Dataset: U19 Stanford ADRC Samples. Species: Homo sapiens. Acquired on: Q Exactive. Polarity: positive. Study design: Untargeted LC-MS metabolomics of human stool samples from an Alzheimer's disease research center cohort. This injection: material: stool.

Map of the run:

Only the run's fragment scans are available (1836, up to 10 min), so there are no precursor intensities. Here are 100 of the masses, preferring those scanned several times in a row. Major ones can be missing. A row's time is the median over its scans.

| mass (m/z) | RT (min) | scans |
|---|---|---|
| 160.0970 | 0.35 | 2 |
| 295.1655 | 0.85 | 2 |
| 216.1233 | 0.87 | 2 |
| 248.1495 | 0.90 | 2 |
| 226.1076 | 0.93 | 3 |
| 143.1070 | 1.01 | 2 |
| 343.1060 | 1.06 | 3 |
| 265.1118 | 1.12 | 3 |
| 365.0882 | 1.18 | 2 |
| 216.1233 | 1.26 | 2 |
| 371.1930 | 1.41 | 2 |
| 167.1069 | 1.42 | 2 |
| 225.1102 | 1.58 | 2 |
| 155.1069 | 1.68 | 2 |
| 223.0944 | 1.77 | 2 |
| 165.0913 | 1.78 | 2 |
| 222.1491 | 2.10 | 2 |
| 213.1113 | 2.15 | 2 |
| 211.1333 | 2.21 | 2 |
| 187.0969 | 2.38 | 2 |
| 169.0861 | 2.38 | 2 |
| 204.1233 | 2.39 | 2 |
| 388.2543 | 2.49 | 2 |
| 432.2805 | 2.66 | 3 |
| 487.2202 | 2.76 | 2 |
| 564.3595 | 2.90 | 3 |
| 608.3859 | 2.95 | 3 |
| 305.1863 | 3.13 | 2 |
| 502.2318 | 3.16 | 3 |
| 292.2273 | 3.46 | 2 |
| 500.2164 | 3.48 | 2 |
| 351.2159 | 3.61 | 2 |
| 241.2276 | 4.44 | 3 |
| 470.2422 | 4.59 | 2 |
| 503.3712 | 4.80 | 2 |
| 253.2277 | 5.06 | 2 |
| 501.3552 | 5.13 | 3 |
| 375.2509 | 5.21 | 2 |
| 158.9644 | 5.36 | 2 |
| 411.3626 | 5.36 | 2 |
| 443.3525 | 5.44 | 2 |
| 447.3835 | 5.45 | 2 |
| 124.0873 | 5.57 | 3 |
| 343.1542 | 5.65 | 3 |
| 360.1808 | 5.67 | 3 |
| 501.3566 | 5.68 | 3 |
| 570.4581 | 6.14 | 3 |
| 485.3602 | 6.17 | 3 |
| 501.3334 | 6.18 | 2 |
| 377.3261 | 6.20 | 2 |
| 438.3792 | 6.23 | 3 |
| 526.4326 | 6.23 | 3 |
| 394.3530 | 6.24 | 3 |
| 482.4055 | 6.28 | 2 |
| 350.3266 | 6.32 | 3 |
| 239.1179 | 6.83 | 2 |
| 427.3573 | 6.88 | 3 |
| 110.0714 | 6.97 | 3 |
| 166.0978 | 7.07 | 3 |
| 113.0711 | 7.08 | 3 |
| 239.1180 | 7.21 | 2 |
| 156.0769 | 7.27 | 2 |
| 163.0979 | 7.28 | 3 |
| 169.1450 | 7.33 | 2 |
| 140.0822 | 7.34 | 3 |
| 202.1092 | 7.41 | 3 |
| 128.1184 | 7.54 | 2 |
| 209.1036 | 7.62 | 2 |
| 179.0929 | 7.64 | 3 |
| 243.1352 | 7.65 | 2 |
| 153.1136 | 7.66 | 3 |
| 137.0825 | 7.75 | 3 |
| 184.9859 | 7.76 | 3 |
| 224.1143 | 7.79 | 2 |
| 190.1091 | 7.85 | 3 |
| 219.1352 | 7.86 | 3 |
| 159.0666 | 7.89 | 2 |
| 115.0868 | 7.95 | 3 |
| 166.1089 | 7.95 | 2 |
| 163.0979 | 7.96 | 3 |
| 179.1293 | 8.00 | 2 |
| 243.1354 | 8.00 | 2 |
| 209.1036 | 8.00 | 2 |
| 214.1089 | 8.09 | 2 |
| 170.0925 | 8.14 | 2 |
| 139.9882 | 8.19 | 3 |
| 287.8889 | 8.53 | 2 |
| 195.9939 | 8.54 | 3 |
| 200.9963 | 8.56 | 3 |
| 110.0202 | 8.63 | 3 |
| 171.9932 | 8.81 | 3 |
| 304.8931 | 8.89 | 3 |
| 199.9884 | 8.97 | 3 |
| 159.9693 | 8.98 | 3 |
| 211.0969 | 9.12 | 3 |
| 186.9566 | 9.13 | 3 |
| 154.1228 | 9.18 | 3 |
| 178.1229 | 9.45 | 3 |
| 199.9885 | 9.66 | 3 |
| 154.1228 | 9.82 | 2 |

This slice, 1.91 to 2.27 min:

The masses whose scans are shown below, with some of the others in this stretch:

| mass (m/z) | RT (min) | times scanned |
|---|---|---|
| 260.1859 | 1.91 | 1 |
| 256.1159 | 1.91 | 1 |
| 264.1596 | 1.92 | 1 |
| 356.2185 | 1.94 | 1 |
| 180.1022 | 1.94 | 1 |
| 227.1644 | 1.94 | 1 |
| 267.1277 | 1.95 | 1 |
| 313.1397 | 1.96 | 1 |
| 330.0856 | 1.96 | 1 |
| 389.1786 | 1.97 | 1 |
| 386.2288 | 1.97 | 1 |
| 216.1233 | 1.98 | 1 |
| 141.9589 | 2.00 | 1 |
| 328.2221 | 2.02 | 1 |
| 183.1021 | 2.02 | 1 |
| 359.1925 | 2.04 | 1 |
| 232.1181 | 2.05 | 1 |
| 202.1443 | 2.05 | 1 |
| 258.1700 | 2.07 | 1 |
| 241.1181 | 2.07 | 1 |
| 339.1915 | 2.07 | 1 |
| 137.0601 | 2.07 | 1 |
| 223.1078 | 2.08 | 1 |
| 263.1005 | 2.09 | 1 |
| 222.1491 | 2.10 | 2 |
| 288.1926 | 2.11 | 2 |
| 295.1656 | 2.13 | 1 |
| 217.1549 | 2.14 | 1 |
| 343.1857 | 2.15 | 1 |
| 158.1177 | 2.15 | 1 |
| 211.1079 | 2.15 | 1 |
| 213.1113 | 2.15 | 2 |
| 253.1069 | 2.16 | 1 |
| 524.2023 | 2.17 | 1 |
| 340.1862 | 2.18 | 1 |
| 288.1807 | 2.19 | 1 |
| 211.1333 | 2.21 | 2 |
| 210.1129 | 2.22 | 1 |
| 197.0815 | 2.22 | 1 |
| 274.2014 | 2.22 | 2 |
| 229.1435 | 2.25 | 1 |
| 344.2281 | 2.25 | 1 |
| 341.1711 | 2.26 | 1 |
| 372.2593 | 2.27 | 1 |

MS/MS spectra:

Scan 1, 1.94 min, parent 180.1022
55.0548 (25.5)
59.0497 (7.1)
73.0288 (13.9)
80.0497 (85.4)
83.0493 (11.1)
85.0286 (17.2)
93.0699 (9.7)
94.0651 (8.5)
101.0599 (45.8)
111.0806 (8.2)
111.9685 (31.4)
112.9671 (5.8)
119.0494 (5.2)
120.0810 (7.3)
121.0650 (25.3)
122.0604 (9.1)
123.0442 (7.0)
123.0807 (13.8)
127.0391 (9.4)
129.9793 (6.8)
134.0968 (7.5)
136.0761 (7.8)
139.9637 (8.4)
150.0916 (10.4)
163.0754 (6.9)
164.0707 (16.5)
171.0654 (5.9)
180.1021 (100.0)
Ion formula C10H14NO2+; adduct and structure open. Confidence 0.99.
Possible structures for C10H14NO2 [M]+ (probability): 0.12 carboxybutylpyridinium, O=C(O)CCCC[n+]1ccccc1; 0.88 other
Fragment ions: 55.0548 C4H7+; 59.0497 C3H7O+; 73.0288 C3H5O2+; 80.0497 C5H6N+; 83.0493 C5H7O+; 85.0286 C4H5O2+; 93.0699 C7H9+; 94.0651 C6H8N+; 101.0599 C5H9O2+; 111.0806 C7H11O+; 119.0494 C8H7O+; 120.0810 C8H10N+; 121.0650 C8H9O+; 122.0604 C7H8NO+; 123.0442 C7H7O2+; 123.0807 C8H11O+; 134.0968 C9H12N+; 136.0761 C8H10NO+; 150.0916 C9H12NO+; 163.0754 C10H11O2+; 164.0707 C9H10NO2+; 180.1021 precursor

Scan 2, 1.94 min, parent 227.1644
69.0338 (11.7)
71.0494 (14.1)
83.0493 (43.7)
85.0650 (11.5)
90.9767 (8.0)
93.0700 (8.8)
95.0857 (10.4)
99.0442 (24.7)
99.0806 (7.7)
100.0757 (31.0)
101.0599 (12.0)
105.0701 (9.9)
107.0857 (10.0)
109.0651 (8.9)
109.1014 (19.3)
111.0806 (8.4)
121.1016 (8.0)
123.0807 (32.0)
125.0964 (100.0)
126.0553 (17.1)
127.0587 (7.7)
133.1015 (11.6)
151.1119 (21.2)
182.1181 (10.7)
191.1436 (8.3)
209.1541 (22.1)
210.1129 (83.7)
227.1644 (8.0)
Likely formula C13H22O3 ([M+H]+, ion C13H23O3+). Confidence 0.99.
Possible structures for C13H22O3 [M+H]+ (probability): 0.23 CC1=CC(O)CC(C)(C)C1(O)C=CC(C)O; 0.77 other
Fragment ions: 69.0338 C4H5O+; 71.0494 C4H7O+; 83.0493 C5H7O+; 85.0650 C5H9O+; 93.0700 C7H9+; 95.0857 C7H11+; 99.0442 C5H7O2+; 99.0806 C6H11O+; 101.0599 C5H9O2+; 105.0701 C8H9+; 107.0857 C8H11+; 109.0651 C7H9O+; 109.1014 C8H13+; 111.0806 C7H11O+; 121.1016 C9H13+; 123.0807 C8H11O+; 125.0964 C8H13O+; 133.1015 C10H13+; 151.1119 C10H15O+; 191.1436 C13H19O+; 209.1541 C13H21O2+; 227.1644 precursor

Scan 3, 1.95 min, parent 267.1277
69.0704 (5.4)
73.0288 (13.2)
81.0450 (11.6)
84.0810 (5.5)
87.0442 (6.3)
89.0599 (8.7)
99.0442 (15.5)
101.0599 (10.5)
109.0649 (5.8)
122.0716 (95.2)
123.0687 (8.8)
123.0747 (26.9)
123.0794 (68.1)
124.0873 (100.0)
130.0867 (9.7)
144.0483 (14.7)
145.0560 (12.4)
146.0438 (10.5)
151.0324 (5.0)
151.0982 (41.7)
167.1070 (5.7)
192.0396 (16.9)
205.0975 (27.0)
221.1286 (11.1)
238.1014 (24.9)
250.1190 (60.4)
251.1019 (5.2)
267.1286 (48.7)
Ion formula probably C12H19N4OS+. Confidence 0.67.
Fragment ions: 69.0704 C5H9+; 81.0450 C4H5N2+; 84.0810 C5H10N+; 109.0649 C7H9O+; 122.0716 C6H8N3+; 123.0794 C6H9N3+•; 124.0873 C6H10N3+; 144.0483 C6H10NOS+; 151.0324 C7H7N2S+; 151.0982 C7H11N4+; 238.1014 C11H16N3OS+; 267.1286 precursor

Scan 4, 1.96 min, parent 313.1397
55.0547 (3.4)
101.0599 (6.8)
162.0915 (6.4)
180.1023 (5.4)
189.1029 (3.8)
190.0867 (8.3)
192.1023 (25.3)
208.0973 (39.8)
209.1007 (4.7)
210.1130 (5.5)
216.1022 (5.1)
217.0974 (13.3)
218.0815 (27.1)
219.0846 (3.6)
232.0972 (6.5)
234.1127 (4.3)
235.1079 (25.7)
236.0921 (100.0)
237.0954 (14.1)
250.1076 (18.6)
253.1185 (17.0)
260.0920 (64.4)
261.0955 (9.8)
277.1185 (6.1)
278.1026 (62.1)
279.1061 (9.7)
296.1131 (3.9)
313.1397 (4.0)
Likely formula C14H20N2O6 ([M+H]+, ion C14H21N2O6+). Confidence 0.85.
Fragment ions: 101.0599 C5H9O2+; 162.0915 C10H12NO+; 180.1023 C10H14NO2+; 190.0867 C11H12NO2+; 192.1023 C11H14NO2+; 208.0973 C11H14NO3+; 210.1130 C11H16NO3+; 216.1022 C13H14NO2+; 217.0974 C12H13N2O2+; 218.0815 C12H12NO3+; 232.0972 C13H14NO3+; 234.1127 C13H16NO3+; 235.1079 C12H15N2O3+; 236.0921 C12H14NO4+; 250.1076 C13H16NO4+; 253.1185 C12H17N2O4+; 260.0920 C14H14NO4+; 277.1185 C14H17N2O4+; 278.1026 C14H16NO5+; 313.1397 precursor

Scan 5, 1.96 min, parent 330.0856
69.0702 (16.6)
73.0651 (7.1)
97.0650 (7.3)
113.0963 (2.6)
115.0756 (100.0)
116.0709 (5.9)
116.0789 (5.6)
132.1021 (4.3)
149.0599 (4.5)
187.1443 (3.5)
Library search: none. Formula candidates: C13H17ClN3O5+, score 0.28. By mass alone: 116.0709 C5H10NO2+, 115.0756 C6H11O2+, 97.0650 C6H9O+, 73.0651 C4H9O+, 69.0702 C5H9+.

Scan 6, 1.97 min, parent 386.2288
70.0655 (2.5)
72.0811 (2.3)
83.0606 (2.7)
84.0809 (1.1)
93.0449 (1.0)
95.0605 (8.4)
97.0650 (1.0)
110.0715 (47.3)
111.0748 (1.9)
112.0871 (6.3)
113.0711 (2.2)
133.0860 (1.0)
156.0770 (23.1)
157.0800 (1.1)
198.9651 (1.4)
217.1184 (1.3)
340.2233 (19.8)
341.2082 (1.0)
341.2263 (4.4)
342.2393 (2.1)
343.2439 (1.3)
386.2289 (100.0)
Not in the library, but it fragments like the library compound (CCC(C)C(C)NC(Cc1cnc[nH]1)C(=O)O) offset by +146.0579 = +C6H10O4. 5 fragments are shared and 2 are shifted. Likely C18H31N3O6, observed as [M+H]+. Treat the relationship as a lead only.
Fragment ions: 83.0606 C4H7N2+; 95.0605 C5H7N2+; 110.0715 C5H8N3+; 112.0871 C5H10N3+; 156.0770 C6H10N3O2+; 340.2233 C17H30N3O4+; 342.2393 C17H32N3O4+; 386.2289 precursor

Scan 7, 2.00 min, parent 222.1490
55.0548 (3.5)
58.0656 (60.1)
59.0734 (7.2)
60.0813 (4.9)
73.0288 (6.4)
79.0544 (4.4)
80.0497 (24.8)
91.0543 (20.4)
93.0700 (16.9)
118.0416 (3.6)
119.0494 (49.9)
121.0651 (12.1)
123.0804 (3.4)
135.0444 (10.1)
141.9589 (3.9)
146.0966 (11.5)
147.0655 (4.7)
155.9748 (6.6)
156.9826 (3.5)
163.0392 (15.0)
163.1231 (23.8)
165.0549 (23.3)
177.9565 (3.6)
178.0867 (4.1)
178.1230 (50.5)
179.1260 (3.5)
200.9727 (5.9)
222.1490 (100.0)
Ion formula C13H20NO2+; adduct and structure open. Confidence 0.99.
Possible structures for C13H20NO2 [M]+ (probability): 0.15 8-pyridin-1-ium-1-yloctanoic acid, O=C(O)CCCCCCC[n+]1ccccc1; 0.85 other
Fragment ions: 55.0548 C4H7+; 58.0656 C3H8N+; 60.0813 C3H10N+; 73.0288 C3H5O2+; 79.0544 C6H7+; 80.0497 C5H6N+; 91.0543 C7H7+; 93.0700 C7H9+; 119.0494 C8H7O+; 121.0651 C8H9O+; 123.0804 C8H11O+; 135.0444 C8H7O2+; 146.0966 C10H12N+; 178.0867 C10H12NO2+; 178.1230 C11H16NO+; 222.1490 precursor

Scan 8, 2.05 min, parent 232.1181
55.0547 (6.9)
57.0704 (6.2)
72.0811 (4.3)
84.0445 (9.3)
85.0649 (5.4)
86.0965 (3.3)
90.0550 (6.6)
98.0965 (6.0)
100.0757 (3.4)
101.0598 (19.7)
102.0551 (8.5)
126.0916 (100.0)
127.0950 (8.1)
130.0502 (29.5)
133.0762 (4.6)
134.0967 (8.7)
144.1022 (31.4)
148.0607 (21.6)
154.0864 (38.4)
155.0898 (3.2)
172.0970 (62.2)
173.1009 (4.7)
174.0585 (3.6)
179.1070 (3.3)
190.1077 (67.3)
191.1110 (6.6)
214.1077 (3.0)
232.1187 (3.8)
Likely formula C10H17NO5 ([M+H]+, ion C10H18NO5+). Confidence 0.96. Class: Carboxylic acids and derivatives.
Fragment ions: 55.0547 C4H7+; 57.0704 C4H9+; 72.0811 C4H10N+; 84.0445 C4H6NO+; 85.0649 C5H9O+; 90.0550 C3H8NO2+; 98.0965 C6H12N+; 101.0598 C5H9O2+; 102.0551 C4H8NO2+; 126.0916 C7H12NO+; 130.0502 C5H8NO3+; 134.0967 C9H12N+; 144.1022 C7H14NO2+; 148.0607 C5H10NO4+; 154.0864 C8H12NO2+; 172.0970 C8H14NO3+; 190.1077 C8H16NO4+; 232.1187 precursor

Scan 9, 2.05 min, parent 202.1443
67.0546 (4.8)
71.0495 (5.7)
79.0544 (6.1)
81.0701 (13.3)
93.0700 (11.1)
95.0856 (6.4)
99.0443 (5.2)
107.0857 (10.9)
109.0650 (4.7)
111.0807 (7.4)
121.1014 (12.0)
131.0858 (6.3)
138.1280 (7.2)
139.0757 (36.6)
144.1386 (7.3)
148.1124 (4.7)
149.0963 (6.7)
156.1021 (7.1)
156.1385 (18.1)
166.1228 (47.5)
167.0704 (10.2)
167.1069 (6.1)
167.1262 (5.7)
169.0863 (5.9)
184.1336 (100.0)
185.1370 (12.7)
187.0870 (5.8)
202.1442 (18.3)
Likely formula C10H19NO3 ([M+H]+, ion C10H20NO3+). Confidence 0.83.
Fragment ions: 67.0546 C5H7+; 71.0495 C4H7O+; 79.0544 C6H7+; 81.0701 C6H9+; 93.0700 C7H9+; 95.0856 C7H11+; 99.0443 C5H7O2+; 107.0857 C8H11+; 109.0650 C7H9O+; 111.0807 C7H11O+; 121.1014 C9H13+; 131.0858 C10H11+; 138.1280 C9H16N+; 139.0757 C8H11O2+; 144.1386 C8H18NO+; 148.1124 C10H14N+; 149.0963 C10H13O+; 156.1021 C8H14NO2+; 156.1385 C9H18NO+; 166.1228 C10H16NO+; 167.1069 C10H15O2+; 184.1336 C10H18NO2+; 202.1442 precursor

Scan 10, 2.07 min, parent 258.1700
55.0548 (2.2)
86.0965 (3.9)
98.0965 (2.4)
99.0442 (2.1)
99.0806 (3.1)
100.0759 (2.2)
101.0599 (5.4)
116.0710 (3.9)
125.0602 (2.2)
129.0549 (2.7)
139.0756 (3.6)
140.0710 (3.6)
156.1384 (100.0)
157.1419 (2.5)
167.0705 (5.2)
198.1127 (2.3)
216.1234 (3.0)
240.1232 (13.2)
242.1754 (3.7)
Ion formula C13H24NO4+; adduct and structure open. Confidence 0.96.
Fragment ions: 101.0599 C5H9O2+; 156.1384 C9H18NO+

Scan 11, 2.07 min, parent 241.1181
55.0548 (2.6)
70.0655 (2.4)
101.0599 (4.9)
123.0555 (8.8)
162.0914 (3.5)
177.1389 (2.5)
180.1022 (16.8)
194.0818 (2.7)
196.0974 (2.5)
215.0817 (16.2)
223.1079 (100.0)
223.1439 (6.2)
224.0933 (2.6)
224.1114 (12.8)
Ion formula C11H17N2O4+; adduct and structure open. Confidence 0.99.
Fragment ions: 101.0599 C5H9O2+; 123.0555 C6H7N2O+; 180.1022 C10H14NO2+; 223.1079 C11H15N2O3+

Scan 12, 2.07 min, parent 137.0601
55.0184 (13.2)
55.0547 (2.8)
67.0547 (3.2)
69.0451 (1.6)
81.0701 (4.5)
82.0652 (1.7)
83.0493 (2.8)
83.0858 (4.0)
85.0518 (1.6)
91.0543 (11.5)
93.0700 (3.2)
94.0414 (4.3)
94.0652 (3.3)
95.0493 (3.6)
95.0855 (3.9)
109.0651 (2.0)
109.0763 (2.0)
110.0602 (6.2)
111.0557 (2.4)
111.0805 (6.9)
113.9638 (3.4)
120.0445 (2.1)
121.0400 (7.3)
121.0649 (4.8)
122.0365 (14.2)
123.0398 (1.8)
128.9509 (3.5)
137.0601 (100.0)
Ion formula C8H9O2+; adduct and structure open. Confidence 0.98.
Fragment ions: 55.0184 C3H3O+; 55.0547 C4H7+; 67.0547 C5H7+; 81.0701 C6H9+; 83.0493 C5H7O+; 91.0543 C7H7+; 93.0700 C7H9+; 94.0414 C6H6O+•; 95.0493 C6H7O+; 109.0651 C7H9O+; 122.0365 C7H6O2+•; 137.0601 precursor

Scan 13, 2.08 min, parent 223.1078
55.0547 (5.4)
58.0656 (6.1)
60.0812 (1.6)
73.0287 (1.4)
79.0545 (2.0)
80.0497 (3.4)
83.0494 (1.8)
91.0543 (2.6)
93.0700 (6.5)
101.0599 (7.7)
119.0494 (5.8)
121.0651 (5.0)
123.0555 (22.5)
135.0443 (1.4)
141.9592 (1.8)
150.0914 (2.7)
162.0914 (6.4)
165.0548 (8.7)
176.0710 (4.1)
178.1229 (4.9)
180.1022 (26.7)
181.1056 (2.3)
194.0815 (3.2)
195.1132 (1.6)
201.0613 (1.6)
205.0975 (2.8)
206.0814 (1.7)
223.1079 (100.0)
Ion formula C11H15N2O3+; adduct and structure open. Confidence 1.00.
Fragment ions: 55.0547 C4H7+; 58.0656 C3H8N+; 60.0812 C3H10N+; 73.0287 C3H5O2+; 79.0545 C6H7+; 80.0497 C5H6N+; 83.0494 C5H7O+; 91.0543 C7H7+; 93.0700 C7H9+; 101.0599 C5H9O2+; 119.0494 C8H7O+; 121.0651 C8H9O+; 123.0555 C6H7N2O+; 135.0443 C8H7O2+; 150.0914 C9H12NO+; 162.0914 C10H12NO+; 165.0548 C9H9O3+; 176.0710 C10H10NO2+; 180.1022 C10H14NO2+; 194.0815 C10H12NO3+; 195.1132 C10H15N2O2+; 205.0975 C11H13N2O2+; 206.0814 C11H12NO3+; 223.1079 precursor

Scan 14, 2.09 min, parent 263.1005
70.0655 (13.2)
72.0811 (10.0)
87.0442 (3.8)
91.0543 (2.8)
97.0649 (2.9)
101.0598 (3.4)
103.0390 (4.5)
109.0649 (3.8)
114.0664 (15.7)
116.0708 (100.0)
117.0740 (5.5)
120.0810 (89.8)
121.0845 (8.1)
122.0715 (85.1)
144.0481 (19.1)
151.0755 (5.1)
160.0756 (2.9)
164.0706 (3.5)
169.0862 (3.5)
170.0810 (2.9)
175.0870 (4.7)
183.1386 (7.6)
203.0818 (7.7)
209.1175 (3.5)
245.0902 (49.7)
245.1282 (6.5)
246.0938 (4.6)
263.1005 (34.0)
Ion formula C11H16N2NaO4+; adduct and structure open. This ion alone may not settle the call. Confidence 0.97.
Fragment ions: 70.0655 C4H8N+; 72.0811 C4H10N+; 103.0390 C4H7O3+; 116.0708 C5H10NO2+; 120.0810 C8H10N+; 151.0755 C9H11O2+; 175.0870 C10H11N2O+; 203.0818 C11H11N2O2+; 245.0902 C11H14N2NaO3+; 263.1005 precursor

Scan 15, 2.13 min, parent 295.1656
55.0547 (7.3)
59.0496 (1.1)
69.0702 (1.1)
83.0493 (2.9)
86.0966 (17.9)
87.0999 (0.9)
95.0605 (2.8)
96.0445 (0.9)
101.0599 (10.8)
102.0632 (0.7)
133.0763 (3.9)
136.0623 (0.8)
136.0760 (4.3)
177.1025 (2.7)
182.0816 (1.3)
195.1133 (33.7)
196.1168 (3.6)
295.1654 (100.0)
Ion formula C15H23N2O4+; adduct and structure open. Confidence 1.00.
Fragment ions: 55.0547 C4H7+; 83.0493 C5H7O+; 86.0966 C5H12N+; 95.0605 C5H7N2+; 101.0599 C5H9O2+; 133.0763 C8H9N2+; 136.0760 C8H10NO+; 177.1025 C10H13N2O+; 195.1133 C10H15N2O2+; 295.1654 precursor

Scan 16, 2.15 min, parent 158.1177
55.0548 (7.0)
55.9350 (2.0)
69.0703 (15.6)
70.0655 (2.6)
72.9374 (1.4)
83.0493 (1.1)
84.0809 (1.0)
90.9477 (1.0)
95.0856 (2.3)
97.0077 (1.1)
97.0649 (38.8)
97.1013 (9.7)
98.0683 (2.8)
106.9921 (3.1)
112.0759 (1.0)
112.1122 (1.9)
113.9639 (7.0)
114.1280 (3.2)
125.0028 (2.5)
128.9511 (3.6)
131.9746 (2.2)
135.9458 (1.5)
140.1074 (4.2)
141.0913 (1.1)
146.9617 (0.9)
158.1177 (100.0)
Ion formula C8H16NO2+; adduct and structure open. Confidence 1.00.
Fragment ions: 55.0548 C4H7+; 69.0703 C5H9+; 70.0655 C4H8N+; 95.0856 C7H11+; 97.0649 C6H9O+; 97.1013 C7H13+; 112.1122 C7H14N+; 114.1280 C7H16N+; 140.1074 C8H14NO+; 158.1177 precursor

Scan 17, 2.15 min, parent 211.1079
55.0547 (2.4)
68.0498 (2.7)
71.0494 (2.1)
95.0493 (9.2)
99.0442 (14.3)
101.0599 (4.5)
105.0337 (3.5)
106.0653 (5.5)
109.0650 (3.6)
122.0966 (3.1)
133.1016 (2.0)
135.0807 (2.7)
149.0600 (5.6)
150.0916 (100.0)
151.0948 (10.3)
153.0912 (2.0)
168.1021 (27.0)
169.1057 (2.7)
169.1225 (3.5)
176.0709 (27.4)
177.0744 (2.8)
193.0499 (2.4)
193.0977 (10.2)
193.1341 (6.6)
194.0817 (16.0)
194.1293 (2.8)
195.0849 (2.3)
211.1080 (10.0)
Likely formula C10H14N2O3 ([M+H]+, ion C10H15N2O3+). Confidence 0.92.
Fragment ions: 95.0493 C6H7O+; 99.0442 C5H7O2+; 101.0599 C5H9O2+; 106.0653 C7H8N+; 149.0600 C9H9O2+; 150.0916 C9H12NO+; 168.1021 C9H14NO2+; 176.0709 C10H10NO2+; 193.0977 C10H13N2O2+; 194.0817 C10H12NO3+; 211.1080 precursor

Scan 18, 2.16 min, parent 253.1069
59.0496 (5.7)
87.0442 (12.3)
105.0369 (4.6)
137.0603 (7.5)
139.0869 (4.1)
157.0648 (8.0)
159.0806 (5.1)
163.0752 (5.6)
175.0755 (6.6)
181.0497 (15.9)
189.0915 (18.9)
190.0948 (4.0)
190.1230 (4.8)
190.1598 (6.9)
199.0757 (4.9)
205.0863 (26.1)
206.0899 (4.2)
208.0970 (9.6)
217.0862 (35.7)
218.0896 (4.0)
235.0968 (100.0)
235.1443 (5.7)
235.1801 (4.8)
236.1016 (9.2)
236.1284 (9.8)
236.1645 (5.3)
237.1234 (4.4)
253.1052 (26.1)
Likely formula C13H16O5 ([M+H]+, ion C13H17O5+). Confidence 0.97.
Fragment ions: 59.0496 C3H7O+; 87.0442 C4H7O2+; 137.0603 C8H9O2+; 157.0648 C11H9O+; 159.0806 C11H11O+; 163.0752 C10H11O2+; 175.0755 C11H11O2+; 181.0497 C9H9O4+; 189.0915 C12H13O2+; 199.0757 C13H11O2+; 205.0863 C12H13O3+; 217.0862 C13H13O3+; 235.0968 C13H15O4+; 253.1052 precursor

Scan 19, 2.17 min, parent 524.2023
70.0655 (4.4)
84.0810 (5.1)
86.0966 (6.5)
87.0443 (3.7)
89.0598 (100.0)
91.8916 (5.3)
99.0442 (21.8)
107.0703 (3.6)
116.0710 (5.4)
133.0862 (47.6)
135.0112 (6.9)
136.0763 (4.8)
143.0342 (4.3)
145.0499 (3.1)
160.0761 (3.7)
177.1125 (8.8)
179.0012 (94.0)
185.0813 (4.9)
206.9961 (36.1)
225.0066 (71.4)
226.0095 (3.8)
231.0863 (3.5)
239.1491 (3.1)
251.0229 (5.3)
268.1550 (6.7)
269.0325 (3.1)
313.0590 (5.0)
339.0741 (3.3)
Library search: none. No formula scored well. By mass alone: 133.0862 C6H13O3+, 116.0710 C5H10NO2+, 99.0442 C5H7O2+, 89.0598 C4H9O2+, 86.0966 C5H12N+, 84.0810 C5H10N+.

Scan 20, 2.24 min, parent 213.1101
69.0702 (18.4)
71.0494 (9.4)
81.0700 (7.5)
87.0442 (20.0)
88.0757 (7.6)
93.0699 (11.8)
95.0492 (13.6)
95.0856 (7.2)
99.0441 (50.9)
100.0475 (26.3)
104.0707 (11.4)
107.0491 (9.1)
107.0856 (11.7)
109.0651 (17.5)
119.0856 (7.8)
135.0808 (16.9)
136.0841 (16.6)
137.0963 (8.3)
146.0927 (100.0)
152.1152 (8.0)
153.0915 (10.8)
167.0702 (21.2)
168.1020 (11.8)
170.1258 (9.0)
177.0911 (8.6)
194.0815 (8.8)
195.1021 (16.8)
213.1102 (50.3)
Ion formula C9H18NaO4+; adduct and structure open. This ion alone may not settle the call.

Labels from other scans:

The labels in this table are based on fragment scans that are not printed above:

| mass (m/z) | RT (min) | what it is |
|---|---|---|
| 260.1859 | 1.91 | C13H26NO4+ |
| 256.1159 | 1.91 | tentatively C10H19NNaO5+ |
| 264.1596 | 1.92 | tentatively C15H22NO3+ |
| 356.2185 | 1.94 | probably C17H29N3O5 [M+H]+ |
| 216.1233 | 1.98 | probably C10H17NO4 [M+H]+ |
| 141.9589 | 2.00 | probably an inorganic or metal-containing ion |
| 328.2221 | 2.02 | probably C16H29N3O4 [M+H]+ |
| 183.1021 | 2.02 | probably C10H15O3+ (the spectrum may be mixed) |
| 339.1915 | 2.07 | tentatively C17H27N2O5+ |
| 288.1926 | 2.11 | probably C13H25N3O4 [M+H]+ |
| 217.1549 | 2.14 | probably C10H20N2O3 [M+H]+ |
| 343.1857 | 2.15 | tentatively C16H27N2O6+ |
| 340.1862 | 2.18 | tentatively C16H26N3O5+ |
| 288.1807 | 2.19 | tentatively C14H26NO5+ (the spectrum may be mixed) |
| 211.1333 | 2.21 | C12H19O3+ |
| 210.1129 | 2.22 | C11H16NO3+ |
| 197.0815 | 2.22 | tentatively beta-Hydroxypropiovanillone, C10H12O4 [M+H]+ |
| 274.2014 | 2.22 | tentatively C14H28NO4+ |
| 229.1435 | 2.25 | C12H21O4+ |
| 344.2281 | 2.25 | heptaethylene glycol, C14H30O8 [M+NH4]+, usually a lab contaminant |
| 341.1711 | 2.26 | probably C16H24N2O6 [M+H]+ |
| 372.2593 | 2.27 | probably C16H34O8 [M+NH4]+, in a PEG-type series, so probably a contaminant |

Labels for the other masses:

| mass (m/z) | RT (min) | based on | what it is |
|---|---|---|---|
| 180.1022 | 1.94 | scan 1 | C10H14NO2+ |
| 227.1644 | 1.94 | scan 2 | probably C13H22O3 [M+H]+ |
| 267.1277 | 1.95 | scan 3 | tentatively C12H19N4OS+ |
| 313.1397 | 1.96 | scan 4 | probably C14H20N2O6 [M+H]+ |
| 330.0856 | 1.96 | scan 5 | unknown |
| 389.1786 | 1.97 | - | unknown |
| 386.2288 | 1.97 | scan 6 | probably C18H31N3O6 [M+H]+ |
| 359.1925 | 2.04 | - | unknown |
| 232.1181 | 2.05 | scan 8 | probably C10H17NO5 [M+H]+ |
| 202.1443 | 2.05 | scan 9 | probably C10H19NO3 [M+H]+ |
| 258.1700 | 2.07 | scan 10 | C13H24NO4+ |
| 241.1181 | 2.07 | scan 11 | C11H17N2O4+ |
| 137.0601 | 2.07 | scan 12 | C8H9O2+ |
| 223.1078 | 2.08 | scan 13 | C11H15N2O3+ |
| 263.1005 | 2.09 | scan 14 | probably C11H16N2NaO4+ |
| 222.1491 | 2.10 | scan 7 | C13H20NO2+ |
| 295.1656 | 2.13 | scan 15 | C15H23N2O4+ |
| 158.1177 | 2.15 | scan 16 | C8H16NO2+ |
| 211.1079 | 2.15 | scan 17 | probably C10H14N2O3 [M+H]+ |
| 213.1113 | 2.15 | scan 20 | probably C9H18NaO4+ |
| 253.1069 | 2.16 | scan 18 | probably C13H16O5 [M+H]+ |
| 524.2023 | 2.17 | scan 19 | unknown |